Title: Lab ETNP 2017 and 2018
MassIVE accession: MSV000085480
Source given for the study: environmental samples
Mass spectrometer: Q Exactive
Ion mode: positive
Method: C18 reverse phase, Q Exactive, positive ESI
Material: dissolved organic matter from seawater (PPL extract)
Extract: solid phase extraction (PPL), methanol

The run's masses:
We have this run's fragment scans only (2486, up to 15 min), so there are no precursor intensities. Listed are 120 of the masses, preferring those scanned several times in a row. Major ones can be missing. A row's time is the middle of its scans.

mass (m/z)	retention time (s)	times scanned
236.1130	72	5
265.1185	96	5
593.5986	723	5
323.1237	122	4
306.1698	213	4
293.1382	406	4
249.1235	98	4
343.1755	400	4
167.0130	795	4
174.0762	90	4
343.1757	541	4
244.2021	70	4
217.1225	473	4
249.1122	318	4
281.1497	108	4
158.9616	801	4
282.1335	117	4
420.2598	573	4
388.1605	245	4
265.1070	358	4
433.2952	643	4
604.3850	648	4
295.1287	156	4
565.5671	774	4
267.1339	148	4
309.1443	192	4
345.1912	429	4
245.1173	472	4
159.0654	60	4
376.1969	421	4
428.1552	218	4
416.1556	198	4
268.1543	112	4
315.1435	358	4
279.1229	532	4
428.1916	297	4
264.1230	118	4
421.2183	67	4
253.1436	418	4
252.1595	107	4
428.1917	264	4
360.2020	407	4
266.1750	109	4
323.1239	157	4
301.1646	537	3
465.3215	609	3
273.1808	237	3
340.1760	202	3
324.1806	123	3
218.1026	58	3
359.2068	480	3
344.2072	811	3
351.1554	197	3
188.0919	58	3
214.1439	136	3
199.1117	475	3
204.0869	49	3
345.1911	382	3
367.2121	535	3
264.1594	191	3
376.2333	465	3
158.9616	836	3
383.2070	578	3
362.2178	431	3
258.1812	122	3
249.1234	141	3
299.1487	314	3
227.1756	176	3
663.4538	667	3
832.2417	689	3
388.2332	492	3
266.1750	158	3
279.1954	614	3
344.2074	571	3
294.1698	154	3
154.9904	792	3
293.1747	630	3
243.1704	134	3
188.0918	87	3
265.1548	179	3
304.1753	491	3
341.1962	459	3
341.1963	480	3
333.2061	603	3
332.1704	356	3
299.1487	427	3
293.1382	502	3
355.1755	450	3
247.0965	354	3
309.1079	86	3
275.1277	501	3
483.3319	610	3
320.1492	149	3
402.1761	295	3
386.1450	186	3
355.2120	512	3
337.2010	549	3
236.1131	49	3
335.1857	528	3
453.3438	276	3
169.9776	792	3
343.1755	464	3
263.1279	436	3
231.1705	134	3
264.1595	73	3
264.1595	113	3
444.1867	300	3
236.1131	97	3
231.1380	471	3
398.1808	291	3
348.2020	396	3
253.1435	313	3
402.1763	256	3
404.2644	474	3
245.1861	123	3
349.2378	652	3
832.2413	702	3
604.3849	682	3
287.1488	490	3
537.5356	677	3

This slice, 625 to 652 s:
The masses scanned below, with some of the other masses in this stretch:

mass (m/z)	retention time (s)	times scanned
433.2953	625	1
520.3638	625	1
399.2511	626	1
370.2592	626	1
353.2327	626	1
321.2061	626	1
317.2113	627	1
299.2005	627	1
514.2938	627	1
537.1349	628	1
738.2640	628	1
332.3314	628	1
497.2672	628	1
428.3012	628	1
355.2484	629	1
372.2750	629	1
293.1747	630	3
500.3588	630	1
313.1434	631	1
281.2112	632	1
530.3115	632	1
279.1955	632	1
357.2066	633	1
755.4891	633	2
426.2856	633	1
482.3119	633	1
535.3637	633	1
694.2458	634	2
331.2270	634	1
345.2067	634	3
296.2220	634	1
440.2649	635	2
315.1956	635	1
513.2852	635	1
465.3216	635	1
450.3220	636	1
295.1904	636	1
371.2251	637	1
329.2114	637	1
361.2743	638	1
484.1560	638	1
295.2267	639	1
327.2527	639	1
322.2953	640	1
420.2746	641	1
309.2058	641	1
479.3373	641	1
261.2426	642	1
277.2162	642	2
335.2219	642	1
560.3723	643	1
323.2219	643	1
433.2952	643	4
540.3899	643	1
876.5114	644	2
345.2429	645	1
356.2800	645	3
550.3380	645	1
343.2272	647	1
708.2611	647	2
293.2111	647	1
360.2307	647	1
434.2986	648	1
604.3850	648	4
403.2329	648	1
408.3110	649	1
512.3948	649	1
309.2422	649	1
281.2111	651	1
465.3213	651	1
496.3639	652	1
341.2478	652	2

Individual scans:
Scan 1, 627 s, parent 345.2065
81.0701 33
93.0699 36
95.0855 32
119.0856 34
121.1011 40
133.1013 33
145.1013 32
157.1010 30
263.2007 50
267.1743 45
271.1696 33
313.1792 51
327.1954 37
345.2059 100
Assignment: Ion formula probably C21H29O4+.
Fragment ions: 81.0701 C6H9+; 93.0699 C7H9+; 95.0855 C7H11+; 119.0856 C9H11+; 121.1011 C9H13+; 133.1013 C10H13+; 157.1010 C12H13+; 263.2007 C17H27O2+; 267.1743 C19H23O+; 271.1696 C18H23O2+; 313.1792 C20H25O3+; 327.1954 C21H27O3+; 345.2059 C21H29O4+ (precursor)

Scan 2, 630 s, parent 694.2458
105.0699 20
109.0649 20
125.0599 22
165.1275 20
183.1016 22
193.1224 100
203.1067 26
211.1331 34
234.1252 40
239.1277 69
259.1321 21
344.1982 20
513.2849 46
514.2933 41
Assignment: Candidate ion formulas, none certain: C31H40N3O15+, score 0.34. By mass alone: 165.1275 C11H17O+, 125.0599 C7H9O2+, 109.0649 C7H9O+, 105.0699 C8H9+.

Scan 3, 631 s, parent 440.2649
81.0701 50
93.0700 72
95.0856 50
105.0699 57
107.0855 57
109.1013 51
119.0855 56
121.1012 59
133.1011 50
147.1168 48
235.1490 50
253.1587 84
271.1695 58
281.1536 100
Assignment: C23H38NO7+; most likely C23H34O7 as [M+NH4]+. No structure assigned. A better scan would help confirm this.
Fragment ions: 81.0701 C6H9+; 93.0700 C7H9+; 95.0856 C7H11+; 105.0699 C8H9+; 107.0855 C8H11+; 109.1013 C8H13+; 119.0855 C9H11+; 121.1012 C9H13+; 133.1011 C10H13+; 147.1168 C11H15+; 235.1490 C18H19+

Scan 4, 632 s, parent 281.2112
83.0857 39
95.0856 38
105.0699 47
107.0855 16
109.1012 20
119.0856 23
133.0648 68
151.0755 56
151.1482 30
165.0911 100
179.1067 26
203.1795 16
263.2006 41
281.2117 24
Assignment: Ion formula C17H29O3+; adduct and structure open.
Fragment ions: 83.0857 C6H11+; 95.0856 C7H11+; 105.0699 C8H9+; 107.0855 C8H11+; 109.1012 C8H13+; 119.0856 C9H11+; 133.0648 C9H9O+; 151.0755 C9H11O2+; 151.1482 C11H19+; 165.0911 C10H13O2+; 179.1067 C11H15O2+; 203.1795 C15H23+; 263.2006 C17H27O2+; 281.2117 C17H29O3+ (precursor)

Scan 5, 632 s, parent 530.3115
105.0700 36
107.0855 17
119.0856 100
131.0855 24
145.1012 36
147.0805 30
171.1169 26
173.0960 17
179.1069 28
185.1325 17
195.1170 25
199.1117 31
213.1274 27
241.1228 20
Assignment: C30H44NO7+; most likely C30H40O7 as [M+NH4]+. No structure assigned.
Fragment ions: 105.0700 C8H9+; 107.0855 C8H11+; 119.0856 C9H11+; 131.0855 C10H11+; 147.0805 C10H11O+; 171.1169 C13H15+; 173.0960 C12H13O+; 179.1069 C11H15O2+; 185.1325 C14H17+; 195.1170 C15H15+; 199.1117 C14H15O+; 213.1274 C15H17O+; 241.1228 C16H17O2+

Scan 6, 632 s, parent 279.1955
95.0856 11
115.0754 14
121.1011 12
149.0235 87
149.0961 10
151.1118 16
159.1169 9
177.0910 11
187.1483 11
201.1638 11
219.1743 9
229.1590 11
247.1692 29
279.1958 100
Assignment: Ion formula C17H27O3+; adduct and structure open.
Fragment ions: 95.0856 C7H11+; 115.0754 C6H11O2+; 121.1011 C9H13+; 149.0961 C10H13O+; 151.1118 C10H15O+; 159.1169 C12H15+; 177.0910 C11H13O2+; 187.1483 C14H19+; 201.1638 C15H21+; 219.1743 C15H23O+; 229.1590 C16H21O+; 247.1692 C16H23O2+; 279.1958 C17H27O3+ (precursor)

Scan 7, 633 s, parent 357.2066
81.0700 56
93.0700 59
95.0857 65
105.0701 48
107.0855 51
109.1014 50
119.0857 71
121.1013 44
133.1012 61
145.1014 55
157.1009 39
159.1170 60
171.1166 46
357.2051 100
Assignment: Ion formula C22H29O4+; adduct and structure open. Class: Prenol lipids.
Fragment ions: 81.0700 C6H9+; 93.0700 C7H9+; 95.0857 C7H11+; 105.0701 C8H9+; 107.0855 C8H11+; 109.1014 C8H13+; 119.0857 C9H11+; 121.1013 C9H13+; 133.1012 C10H13+; 157.1009 C12H13+; 159.1170 C12H15+; 171.1166 C13H15+; 357.2051 C22H29O4+ (precursor)

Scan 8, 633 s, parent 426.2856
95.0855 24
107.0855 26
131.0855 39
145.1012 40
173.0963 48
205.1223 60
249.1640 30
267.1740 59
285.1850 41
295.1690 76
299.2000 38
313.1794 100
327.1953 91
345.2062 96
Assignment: C23H40NO6+; most likely C23H36O6 as [M+NH4]+. No structure assigned.
Fragment ions: 95.0855 C7H11+; 107.0855 C8H11+; 131.0855 C10H11+; 173.0963 C12H13O+; 205.1223 C13H17O2+; 295.1690 C20H23O2+; 299.2000 C20H27O2+; 313.1794 C20H25O3+; 327.1953 C21H27O3+; 345.2062 C21H29O4+

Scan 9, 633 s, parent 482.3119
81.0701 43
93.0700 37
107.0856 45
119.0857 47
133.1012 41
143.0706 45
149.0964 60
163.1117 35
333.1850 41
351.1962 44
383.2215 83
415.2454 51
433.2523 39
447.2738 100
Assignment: C26H44NO7+; most likely C26H40O7 as [M+NH4]+. No structure assigned.
Fragment ions: 81.0701 C6H9+; 93.0700 C7H9+; 107.0856 C8H11+; 119.0857 C9H11+; 133.1012 C10H13+; 143.0706 C7H11O3+; 149.0964 C10H13O+; 163.1117 C11H15O+; 351.1962 C23H27O3+; 383.2215 C24H31O4+; 447.2738 C26H39O6+

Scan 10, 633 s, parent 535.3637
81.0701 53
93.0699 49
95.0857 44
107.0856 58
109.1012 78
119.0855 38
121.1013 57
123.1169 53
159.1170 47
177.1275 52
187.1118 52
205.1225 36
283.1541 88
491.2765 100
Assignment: Ion formula C31H51O7+; adduct and structure open.
Fragment ions: 81.0701 C6H9+; 93.0699 C7H9+; 95.0857 C7H11+; 107.0856 C8H11+; 109.1012 C8H13+; 119.0855 C9H11+; 121.1013 C9H13+; 123.1169 C9H15+; 159.1170 C12H15+; 177.1275 C12H17O+; 187.1118 C13H15O+; 205.1225 C13H17O2+; 283.1541 C15H23O5+

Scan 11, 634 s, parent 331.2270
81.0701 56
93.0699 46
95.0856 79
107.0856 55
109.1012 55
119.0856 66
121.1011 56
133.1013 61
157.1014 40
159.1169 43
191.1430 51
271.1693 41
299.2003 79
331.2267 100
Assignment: Ion formula C21H31O3+; adduct and structure open.
Fragment ions: 81.0701 C6H9+; 93.0699 C7H9+; 95.0856 C7H11+; 107.0856 C8H11+; 109.1012 C8H13+; 119.0856 C9H11+; 121.1011 C9H13+; 133.1013 C10H13+; 157.1014 C12H13+; 159.1169 C12H15+; 191.1430 C13H19O+; 271.1693 C18H23O2+; 299.2003 C20H27O2+; 331.2267 C21H31O3+ (precursor)

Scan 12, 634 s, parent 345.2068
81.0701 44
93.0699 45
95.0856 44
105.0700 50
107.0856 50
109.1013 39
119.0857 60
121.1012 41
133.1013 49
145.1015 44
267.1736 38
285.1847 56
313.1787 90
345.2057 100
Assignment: Ion formula C21H29O4+; adduct and structure open.
Fragment ions: 81.0701 C6H9+; 93.0699 C7H9+; 95.0856 C7H11+; 105.0700 C8H9+; 107.0856 C8H11+; 109.1013 C8H13+; 119.0857 C9H11+; 121.1012 C9H13+; 133.1013 C10H13+; 267.1736 C19H23O+; 285.1847 C19H25O2+; 313.1787 C20H25O3+; 345.2057 C21H29O4+ (precursor)

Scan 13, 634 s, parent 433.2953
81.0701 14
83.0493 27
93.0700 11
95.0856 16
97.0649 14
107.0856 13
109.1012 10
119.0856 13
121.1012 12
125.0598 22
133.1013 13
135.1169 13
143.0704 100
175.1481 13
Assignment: Ion formula C26H41O5+; adduct and structure open.
Fragment ions: 81.0701 C6H9+; 83.0493 C5H7O+; 93.0700 C7H9+; 95.0856 C7H11+; 97.0649 C6H9O+; 107.0856 C8H11+; 109.1012 C8H13+; 119.0856 C9H11+; 121.1012 C9H13+; 125.0598 C7H9O2+; 133.1013 C10H13+; 135.1169 C10H15+; 143.0704 C7H11O3+; 175.1481 C13H19+

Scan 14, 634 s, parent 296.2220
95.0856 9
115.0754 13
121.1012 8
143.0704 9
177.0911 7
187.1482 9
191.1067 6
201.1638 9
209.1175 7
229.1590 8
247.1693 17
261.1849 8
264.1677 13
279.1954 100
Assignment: Ion formula C17H30NO3+; adduct and structure open.
Fragment ions: 95.0856 C7H11+; 115.0754 C6H11O2+; 121.1012 C9H13+; 143.0704 C7H11O3+; 187.1482 C14H19+; 201.1638 C15H21+; 209.1175 C12H17O3+; 229.1590 C16H21O+; 247.1693 C16H23O2+; 261.1849 C17H25O2+; 279.1954 C17H27O3+

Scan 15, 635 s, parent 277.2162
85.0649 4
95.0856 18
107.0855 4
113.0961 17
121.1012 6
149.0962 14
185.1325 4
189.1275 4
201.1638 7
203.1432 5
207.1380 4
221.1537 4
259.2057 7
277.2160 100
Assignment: Ion formula C18H29O2+; adduct and structure open.
Fragment ions: 85.0649 C5H9O+; 95.0856 C7H11+; 107.0855 C8H11+; 113.0961 C7H13O+; 121.1012 C9H13+; 149.0962 C10H13O+; 189.1275 C13H17O+; 201.1638 C15H21+; 203.1432 C14H19O+; 207.1380 C13H19O2+; 221.1537 C14H21O2+; 259.2057 C18H27O+; 277.2160 C18H29O2+ (precursor)

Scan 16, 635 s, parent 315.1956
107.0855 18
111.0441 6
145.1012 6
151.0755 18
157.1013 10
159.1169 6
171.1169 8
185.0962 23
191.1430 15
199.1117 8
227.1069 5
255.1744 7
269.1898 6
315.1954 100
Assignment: Ion formula C20H27O3+; adduct and structure open.
Fragment ions: 107.0855 C8H11+; 111.0441 C6H7O2+; 151.0755 C9H11O2+; 157.1013 C12H13+; 159.1169 C12H15+; 171.1169 C13H15+; 185.0962 C13H13O+; 191.1430 C13H19O+; 199.1117 C14H15O+; 227.1069 C15H15O2+; 255.1744 C18H23O+; 269.1898 C19H25O+; 315.1954 C20H27O3+ (precursor)

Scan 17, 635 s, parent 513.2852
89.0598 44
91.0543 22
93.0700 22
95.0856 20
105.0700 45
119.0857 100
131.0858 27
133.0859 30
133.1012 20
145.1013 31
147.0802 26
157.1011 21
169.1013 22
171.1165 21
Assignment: Comes out with scan 5, and together they fit one molecule, C30H40O7, as [M+NH4]+ there and [M+H]+ here. The ion is then C30H41O7+.
Fragment ions: 91.0543 C7H7+; 93.0700 C7H9+; 95.0856 C7H11+; 105.0700 C8H9+; 119.0857 C9H11+; 131.0858 C10H11+; 133.1012 C10H13+; 147.0802 C10H11O+; 157.1011 C12H13+; 169.1013 C13H13+; 171.1165 C13H15+

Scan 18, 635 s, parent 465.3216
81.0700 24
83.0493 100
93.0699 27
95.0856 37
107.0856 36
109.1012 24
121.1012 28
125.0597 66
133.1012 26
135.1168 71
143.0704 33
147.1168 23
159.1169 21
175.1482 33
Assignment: Ion formula C27H45O6+; adduct and structure open.
Fragment ions: 81.0700 C6H9+; 83.0493 C5H7O+; 93.0699 C7H9+; 95.0856 C7H11+; 107.0856 C8H11+; 109.1012 C8H13+; 121.1012 C9H13+; 125.0597 C7H9O2+; 133.1012 C10H13+; 135.1168 C10H15+; 143.0704 C7H11O3+; 147.1168 C11H15+; 159.1169 C12H15+; 175.1482 C13H19+

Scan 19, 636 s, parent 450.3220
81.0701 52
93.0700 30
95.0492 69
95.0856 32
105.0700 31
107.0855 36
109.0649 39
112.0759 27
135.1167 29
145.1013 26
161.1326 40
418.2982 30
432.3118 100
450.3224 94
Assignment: Ion formula C26H44NO5+; adduct and structure open.
Fragment ions: 81.0701 C6H9+; 93.0700 C7H9+; 95.0492 C6H7O+; 95.0856 C7H11+; 105.0700 C8H9+; 107.0855 C8H11+; 109.0649 C7H9O+; 112.0759 C6H10NO+; 135.1167 C10H15+; 161.1326 C12H17+; 432.3118 C26H42NO4+; 450.3224 C26H44NO5+ (precursor)

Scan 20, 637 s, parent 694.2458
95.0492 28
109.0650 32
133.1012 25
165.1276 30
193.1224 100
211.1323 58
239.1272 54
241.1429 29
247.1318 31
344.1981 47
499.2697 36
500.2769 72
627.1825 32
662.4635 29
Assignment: Candidate ion formulas, none certain: C31H40N3O15+, score 0.29. By mass alone: 165.1276 C11H17O+, 133.1012 C10H13+, 109.0650 C7H9O+, 95.0492 C6H7O+.

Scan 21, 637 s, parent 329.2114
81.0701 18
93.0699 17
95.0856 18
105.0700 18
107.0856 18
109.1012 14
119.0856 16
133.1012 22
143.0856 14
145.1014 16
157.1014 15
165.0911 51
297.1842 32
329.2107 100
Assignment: Ion formula C21H29O3+; adduct and structure open.
Fragment ions: 81.0701 C6H9+; 93.0699 C7H9+; 95.0856 C7H11+; 105.0700 C8H9+; 107.0856 C8H11+; 109.1012 C8H13+; 119.0856 C9H11+; 133.1012 C10H13+; 143.0856 C11H11+; 157.1014 C12H13+; 165.0911 C10H13O2+; 297.1842 C20H25O2+; 329.2107 C21H29O3+ (precursor)

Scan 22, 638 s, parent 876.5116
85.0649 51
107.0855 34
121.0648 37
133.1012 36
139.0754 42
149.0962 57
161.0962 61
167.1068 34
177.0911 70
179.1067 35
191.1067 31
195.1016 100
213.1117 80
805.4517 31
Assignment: [M+NH4]+ of C47H70O14; a weak lead is CC1=CC(C)CC2(C)CCC(O2)C23CCC(C)(CC(O2)C2OC(C)(CC2=O)C2OC4(CCCC(O4)C(C)C(=O)OC4CC(C5(O)OCCC(C)C5O)OC4C=C1)CCC2O)O3 or something close to it.
Fragment ions: 85.0649 C5H9O+; 107.0855 C8H11+; 121.0648 C8H9O+; 133.1012 C10H13+; 139.0754 C8H11O2+; 149.0962 C10H13O+; 161.0962 C11H13O+; 167.1068 C10H15O2+; 177.0911 C11H13O2+; 179.1067 C11H15O2+; 191.1067 C12H15O2+; 195.1016 C11H15O3+; 213.1117 C11H17O4+; 805.4517 C47H65O11+

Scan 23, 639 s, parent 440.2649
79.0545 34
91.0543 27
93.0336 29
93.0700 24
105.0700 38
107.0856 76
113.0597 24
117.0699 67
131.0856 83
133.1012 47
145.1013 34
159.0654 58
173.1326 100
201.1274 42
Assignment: C23H38NO7+; most likely C23H34O7 as [M+NH4]+. No structure assigned.
Fragment ions: 79.0545 C6H7+; 91.0543 C7H7+; 93.0336 C6H5O+; 93.0700 C7H9+; 105.0700 C8H9+; 107.0856 C8H11+; 113.0597 C6H9O2+; 117.0699 C9H9+; 131.0856 C10H11+; 133.1012 C10H13+; 159.0654 C7H11O4+; 173.1326 C13H17+; 201.1274 C14H17O+

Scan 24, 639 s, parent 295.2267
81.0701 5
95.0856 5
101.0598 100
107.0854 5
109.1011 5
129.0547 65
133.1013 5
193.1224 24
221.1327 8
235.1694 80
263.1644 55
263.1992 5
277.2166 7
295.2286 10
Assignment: Ion formula C18H31O3+; adduct and structure open.
Fragment ions: 81.0701 C6H9+; 95.0856 C7H11+; 101.0598 C5H9O2+; 107.0854 C8H11+; 109.1011 C8H13+; 129.0547 C6H9O3+; 133.1013 C10H13+; 193.1224 C12H17O2+; 235.1694 C15H23O2+; 277.2166 C18H29O2+; 295.2286 C18H31O3+ (precursor)

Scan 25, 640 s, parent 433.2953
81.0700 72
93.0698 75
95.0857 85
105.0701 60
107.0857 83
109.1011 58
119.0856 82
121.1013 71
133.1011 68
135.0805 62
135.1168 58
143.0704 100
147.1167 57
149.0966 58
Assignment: Level 3: related to the [M+H]+ ion of a known compound, CC(=O)OC1C(=O)C(C)=C(CCC(C)CC(=O)O)C2(C)CCCC(C)(C)C12, with +C4H6 (+54.0470 Da). 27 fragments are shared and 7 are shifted. So [M+H]+ of C26H40O5. The scaffold is a hypothesis.
Fragment ions: 81.0700 C6H9+; 93.0698 C7H9+; 95.0857 C7H11+; 105.0701 C8H9+; 107.0857 C8H11+; 109.1011 C8H13+; 119.0856 C9H11+; 121.1013 C9H13+; 133.1011 C10H13+; 135.0805 C9H11O+; 135.1168 C10H15+; 147.1167 C11H15+; 149.0966 C10H13O+

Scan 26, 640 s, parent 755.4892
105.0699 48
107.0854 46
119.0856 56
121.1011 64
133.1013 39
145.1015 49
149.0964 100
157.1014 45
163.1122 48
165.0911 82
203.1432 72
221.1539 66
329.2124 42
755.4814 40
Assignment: Candidate ion formulas, none certain: C48H67O7+, score 0.63. If right, neutral C48H66O7, [M+H]+. If C48H67O7+: fragment formulas: 329.2124 C21H29O3+, 221.1539 C14H21O2+, 203.1432 C14H19O+, 165.0911 C10H13O2+, 163.1122 C11H15O+, 157.1014 C12H13+, 149.0964 C10H13O+, 133.1013 C10H13+, 121.1011 C9H13+, 119.0856 C9H11+, 107.0854 C8H11+, 105.0699 C8H9+.

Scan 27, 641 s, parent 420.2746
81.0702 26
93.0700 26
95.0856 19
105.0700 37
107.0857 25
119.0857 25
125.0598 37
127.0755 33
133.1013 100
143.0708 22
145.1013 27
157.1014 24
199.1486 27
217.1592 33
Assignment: Ion formula C24H38NO5+; adduct and structure open.
Fragment ions: 81.0702 C6H9+; 93.0700 C7H9+; 95.0856 C7H11+; 105.0700 C8H9+; 107.0857 C8H11+; 119.0857 C9H11+; 125.0598 C7H9O2+; 127.0755 C7H11O2+; 133.1013 C10H13+; 143.0708 C7H11O3+; 157.1014 C12H13+; 199.1486 C15H19+; 217.1592 C15H21O+

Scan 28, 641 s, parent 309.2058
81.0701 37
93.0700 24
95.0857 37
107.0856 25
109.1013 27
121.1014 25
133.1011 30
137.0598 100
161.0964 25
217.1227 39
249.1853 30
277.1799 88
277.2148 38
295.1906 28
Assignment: Ion formula C18H29O4+; adduct and structure open.
Fragment ions: 81.0701 C6H9+; 93.0700 C7H9+; 95.0857 C7H11+; 107.0856 C8H11+; 109.1013 C8H13+; 121.1014 C9H13+; 133.1011 C10H13+; 137.0598 C8H9O2+; 161.0964 C11H13O+; 249.1853 C16H25O2+; 277.1799 C17H25O3+; 295.1906 C17H27O4+

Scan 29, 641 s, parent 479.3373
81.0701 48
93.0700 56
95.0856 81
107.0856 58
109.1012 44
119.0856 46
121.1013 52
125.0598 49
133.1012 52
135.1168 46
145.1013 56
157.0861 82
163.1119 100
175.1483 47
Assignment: Ion formula C28H47O6+; adduct and structure open.
Fragment ions: 81.0701 C6H9+; 93.0700 C7H9+; 95.0856 C7H11+; 107.0856 C8H11+; 109.1012 C8H13+; 119.0856 C9H11+; 121.1013 C9H13+; 125.0598 C7H9O2+; 133.1012 C10H13+; 135.1168 C10H15+; 157.0861 C8H13O3+; 163.1119 C11H15O+; 175.1483 C13H19+

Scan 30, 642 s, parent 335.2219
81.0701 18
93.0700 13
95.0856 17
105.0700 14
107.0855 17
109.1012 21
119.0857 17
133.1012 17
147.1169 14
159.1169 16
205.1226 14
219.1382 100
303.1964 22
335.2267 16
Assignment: Ion formula C20H31O4+; adduct and structure open.
Fragment ions: 81.0701 C6H9+; 93.0700 C7H9+; 95.0856 C7H11+; 105.0700 C8H9+; 107.0855 C8H11+; 109.1012 C8H13+; 119.0857 C9H11+; 133.1012 C10H13+; 147.1169 C11H15+; 159.1169 C12H15+; 205.1226 C13H17O2+; 219.1382 C14H19O2+; 303.1964 C19H27O3+

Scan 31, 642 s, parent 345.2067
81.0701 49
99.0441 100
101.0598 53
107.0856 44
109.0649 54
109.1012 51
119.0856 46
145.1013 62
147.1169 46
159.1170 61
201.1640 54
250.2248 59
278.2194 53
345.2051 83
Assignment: Ion formula probably C21H29O4+. A better scan would help confirm this.
Fragment ions: 81.0701 C6H9+; 99.0441 C5H7O2+; 101.0598 C5H9O2+; 107.0856 C8H11+; 109.0649 C7H9O+; 109.1012 C8H13+; 119.0856 C9H11+; 147.1169 C11H15+; 159.1170 C12H15+; 201.1640 C15H21+; 345.2051 C21H29O4+ (precursor)

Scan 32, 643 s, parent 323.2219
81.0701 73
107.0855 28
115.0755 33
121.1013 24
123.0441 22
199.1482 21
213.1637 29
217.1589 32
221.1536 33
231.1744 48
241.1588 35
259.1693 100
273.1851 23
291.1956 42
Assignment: Ion formula C19H31O4+; adduct and structure open.
Fragment ions: 81.0701 C6H9+; 107.0855 C8H11+; 115.0755 C6H11O2+; 121.1013 C9H13+; 123.0441 C7H7O2+; 213.1637 C16H21+; 217.1589 C15H21O+; 221.1536 C14H21O2+; 231.1744 C16H23O+; 241.1588 C17H21O+; 259.1693 C17H23O2+; 273.1851 C18H25O2+; 291.1956 C18H27O3+

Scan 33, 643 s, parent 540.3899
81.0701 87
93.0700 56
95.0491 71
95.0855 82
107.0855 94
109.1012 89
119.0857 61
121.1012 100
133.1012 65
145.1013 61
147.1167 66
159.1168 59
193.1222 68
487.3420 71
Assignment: C30H54NO7+; most likely C30H50O7 as [M+NH4]+. No structure assigned.
Fragment ions: 81.0701 C6H9+; 93.0700 C7H9+; 95.0491 C6H7O+; 95.0855 C7H11+; 107.0855 C8H11+; 109.1012 C8H13+; 119.0857 C9H11+; 121.1012 C9H13+; 133.1012 C10H13+; 147.1167 C11H15+; 159.1168 C12H15+; 193.1222 C12H17O2+; 487.3420 C30H47O5+

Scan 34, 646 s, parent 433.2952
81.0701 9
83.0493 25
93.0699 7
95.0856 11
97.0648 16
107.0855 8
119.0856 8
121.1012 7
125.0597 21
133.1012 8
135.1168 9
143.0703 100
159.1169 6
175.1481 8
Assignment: Ion formula C26H41O5+; adduct and structure open.
Fragment ions: 81.0701 C6H9+; 83.0493 C5H7O+; 93.0699 C7H9+; 95.0856 C7H11+; 97.0648 C6H9O+; 107.0855 C8H11+; 119.0856 C9H11+; 121.1012 C9H13+; 125.0597 C7H9O2+; 133.1012 C10H13+; 135.1168 C10H15+; 143.0703 C7H11O3+; 159.1169 C12H15+; 175.1481 C13H19+

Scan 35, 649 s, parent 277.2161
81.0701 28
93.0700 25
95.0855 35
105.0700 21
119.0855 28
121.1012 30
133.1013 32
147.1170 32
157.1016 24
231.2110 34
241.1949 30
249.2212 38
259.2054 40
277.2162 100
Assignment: Ion formula C18H29O2+; adduct and structure open.
Fragment ions: 81.0701 C6H9+; 93.0700 C7H9+; 95.0855 C7H11+; 105.0700 C8H9+; 119.0855 C9H11+; 121.1012 C9H13+; 133.1013 C10H13+; 147.1170 C11H15+; 231.2110 C17H27+; 241.1949 C18H25+; 249.2212 C17H29O+; 259.2054 C18H27O+; 277.2162 C18H29O2+ (precursor)

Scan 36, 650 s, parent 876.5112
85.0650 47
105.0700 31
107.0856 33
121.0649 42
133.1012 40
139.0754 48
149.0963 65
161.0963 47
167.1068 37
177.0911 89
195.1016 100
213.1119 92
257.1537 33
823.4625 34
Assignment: [M+NH4]+ of C47H70O14; a weak lead is CC1=CC(C)CC2(C)CCC(O2)C23CCC(C)(CC(O2)C2OC(C)(CC2=O)C2OC4(CCCC(O4)C(C)C(=O)OC4CC(C5(O)OCCC(C)C5O)OC4C=C1)CCC2O)O3 or something close to it.
Fragment ions: 85.0650 C5H9O+; 105.0700 C8H9+; 107.0856 C8H11+; 121.0649 C8H9O+; 133.1012 C10H13+; 139.0754 C8H11O2+; 149.0963 C10H13O+; 161.0963 C11H13O+; 167.1068 C10H15O2+; 177.0911 C11H13O2+; 195.1016 C11H15O3+; 213.1119 C11H17O4+; 257.1537 C17H21O2+; 823.4625 C47H67O12+

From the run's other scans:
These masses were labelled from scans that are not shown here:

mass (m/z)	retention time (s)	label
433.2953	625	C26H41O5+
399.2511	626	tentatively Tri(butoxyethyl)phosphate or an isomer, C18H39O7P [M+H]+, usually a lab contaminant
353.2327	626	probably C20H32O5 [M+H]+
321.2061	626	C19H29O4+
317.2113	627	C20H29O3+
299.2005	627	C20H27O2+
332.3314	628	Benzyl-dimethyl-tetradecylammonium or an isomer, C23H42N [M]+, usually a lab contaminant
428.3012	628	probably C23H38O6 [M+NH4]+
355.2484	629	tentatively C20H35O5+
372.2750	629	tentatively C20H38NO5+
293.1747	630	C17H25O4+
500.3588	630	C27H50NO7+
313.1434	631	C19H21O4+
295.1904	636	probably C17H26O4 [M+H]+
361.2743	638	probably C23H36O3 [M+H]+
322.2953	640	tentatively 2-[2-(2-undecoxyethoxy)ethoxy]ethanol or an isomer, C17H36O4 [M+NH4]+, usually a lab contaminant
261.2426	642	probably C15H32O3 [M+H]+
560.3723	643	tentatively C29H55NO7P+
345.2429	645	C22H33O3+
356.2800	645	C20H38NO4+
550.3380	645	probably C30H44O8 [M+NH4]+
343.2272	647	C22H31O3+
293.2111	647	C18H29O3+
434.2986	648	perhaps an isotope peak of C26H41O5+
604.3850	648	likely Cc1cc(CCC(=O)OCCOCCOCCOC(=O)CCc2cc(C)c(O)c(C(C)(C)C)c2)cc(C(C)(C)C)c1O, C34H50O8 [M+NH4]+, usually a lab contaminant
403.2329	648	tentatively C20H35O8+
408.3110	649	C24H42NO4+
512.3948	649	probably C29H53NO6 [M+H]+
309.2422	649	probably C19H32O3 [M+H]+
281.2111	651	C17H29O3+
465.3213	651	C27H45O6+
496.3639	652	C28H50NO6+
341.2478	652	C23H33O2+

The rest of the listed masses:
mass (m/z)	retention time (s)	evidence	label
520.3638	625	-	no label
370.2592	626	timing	probably [M+NH4]+ of the molecule that gives 353.2327 (C20H32O5)
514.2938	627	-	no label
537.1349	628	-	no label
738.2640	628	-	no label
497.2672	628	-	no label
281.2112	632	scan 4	C17H29O3+
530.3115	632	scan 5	probably C30H40O7 [M+NH4]+
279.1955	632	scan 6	C17H27O3+
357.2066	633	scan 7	C22H29O4+
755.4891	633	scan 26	no label
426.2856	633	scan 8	probably C23H36O6 [M+NH4]+
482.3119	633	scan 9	probably C26H40O7 [M+NH4]+
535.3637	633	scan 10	C31H51O7+
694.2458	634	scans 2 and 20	no label
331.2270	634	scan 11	C21H31O3+
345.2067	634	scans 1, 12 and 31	tentatively C21H29O4+
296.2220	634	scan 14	C17H30NO3+
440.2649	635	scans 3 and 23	probably C23H34O7 [M+NH4]+
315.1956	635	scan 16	C20H27O3+
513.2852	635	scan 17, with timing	probably [M+H]+ of the molecule that gives 530.3115 (C30H40O7)
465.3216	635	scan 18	C27H45O6+
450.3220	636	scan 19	C26H44NO5+
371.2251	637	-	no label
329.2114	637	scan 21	C21H29O3+
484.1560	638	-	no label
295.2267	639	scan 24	C18H31O3+
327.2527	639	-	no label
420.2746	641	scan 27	C24H38NO5+
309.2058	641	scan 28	C18H29O4+
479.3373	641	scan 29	C28H47O6+
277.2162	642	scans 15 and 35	C18H29O2+
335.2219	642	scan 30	C20H31O4+
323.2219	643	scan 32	C19H31O4+
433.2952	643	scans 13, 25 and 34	probably C26H40O5 [M+H]+
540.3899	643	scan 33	probably C30H50O7 [M+NH4]+
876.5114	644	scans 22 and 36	tentatively CC1=CC(C)CC2(C)CCC(O2)C23CCC(C)(CC(O2)C2OC(C)(CC2=O)C2OC4(CCCC(O4)C(C)C(=O)OC4CC(C5(O)OCCC(C)C5O)OC4C=C1)CCC2O)O3 or an isomer, C47H70O14 [M+NH4]+
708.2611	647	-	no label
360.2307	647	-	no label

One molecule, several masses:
- At 626 s, 2 masses probably come from one molecule, C20H32O5: 353.2327 [M+H]+ and 370.2592 [M+NH4]+.
- At 632 s, 2 masses probably come from one molecule, C30H40O7: 530.3115 [M+NH4]+ and 513.2852 [M+H]+.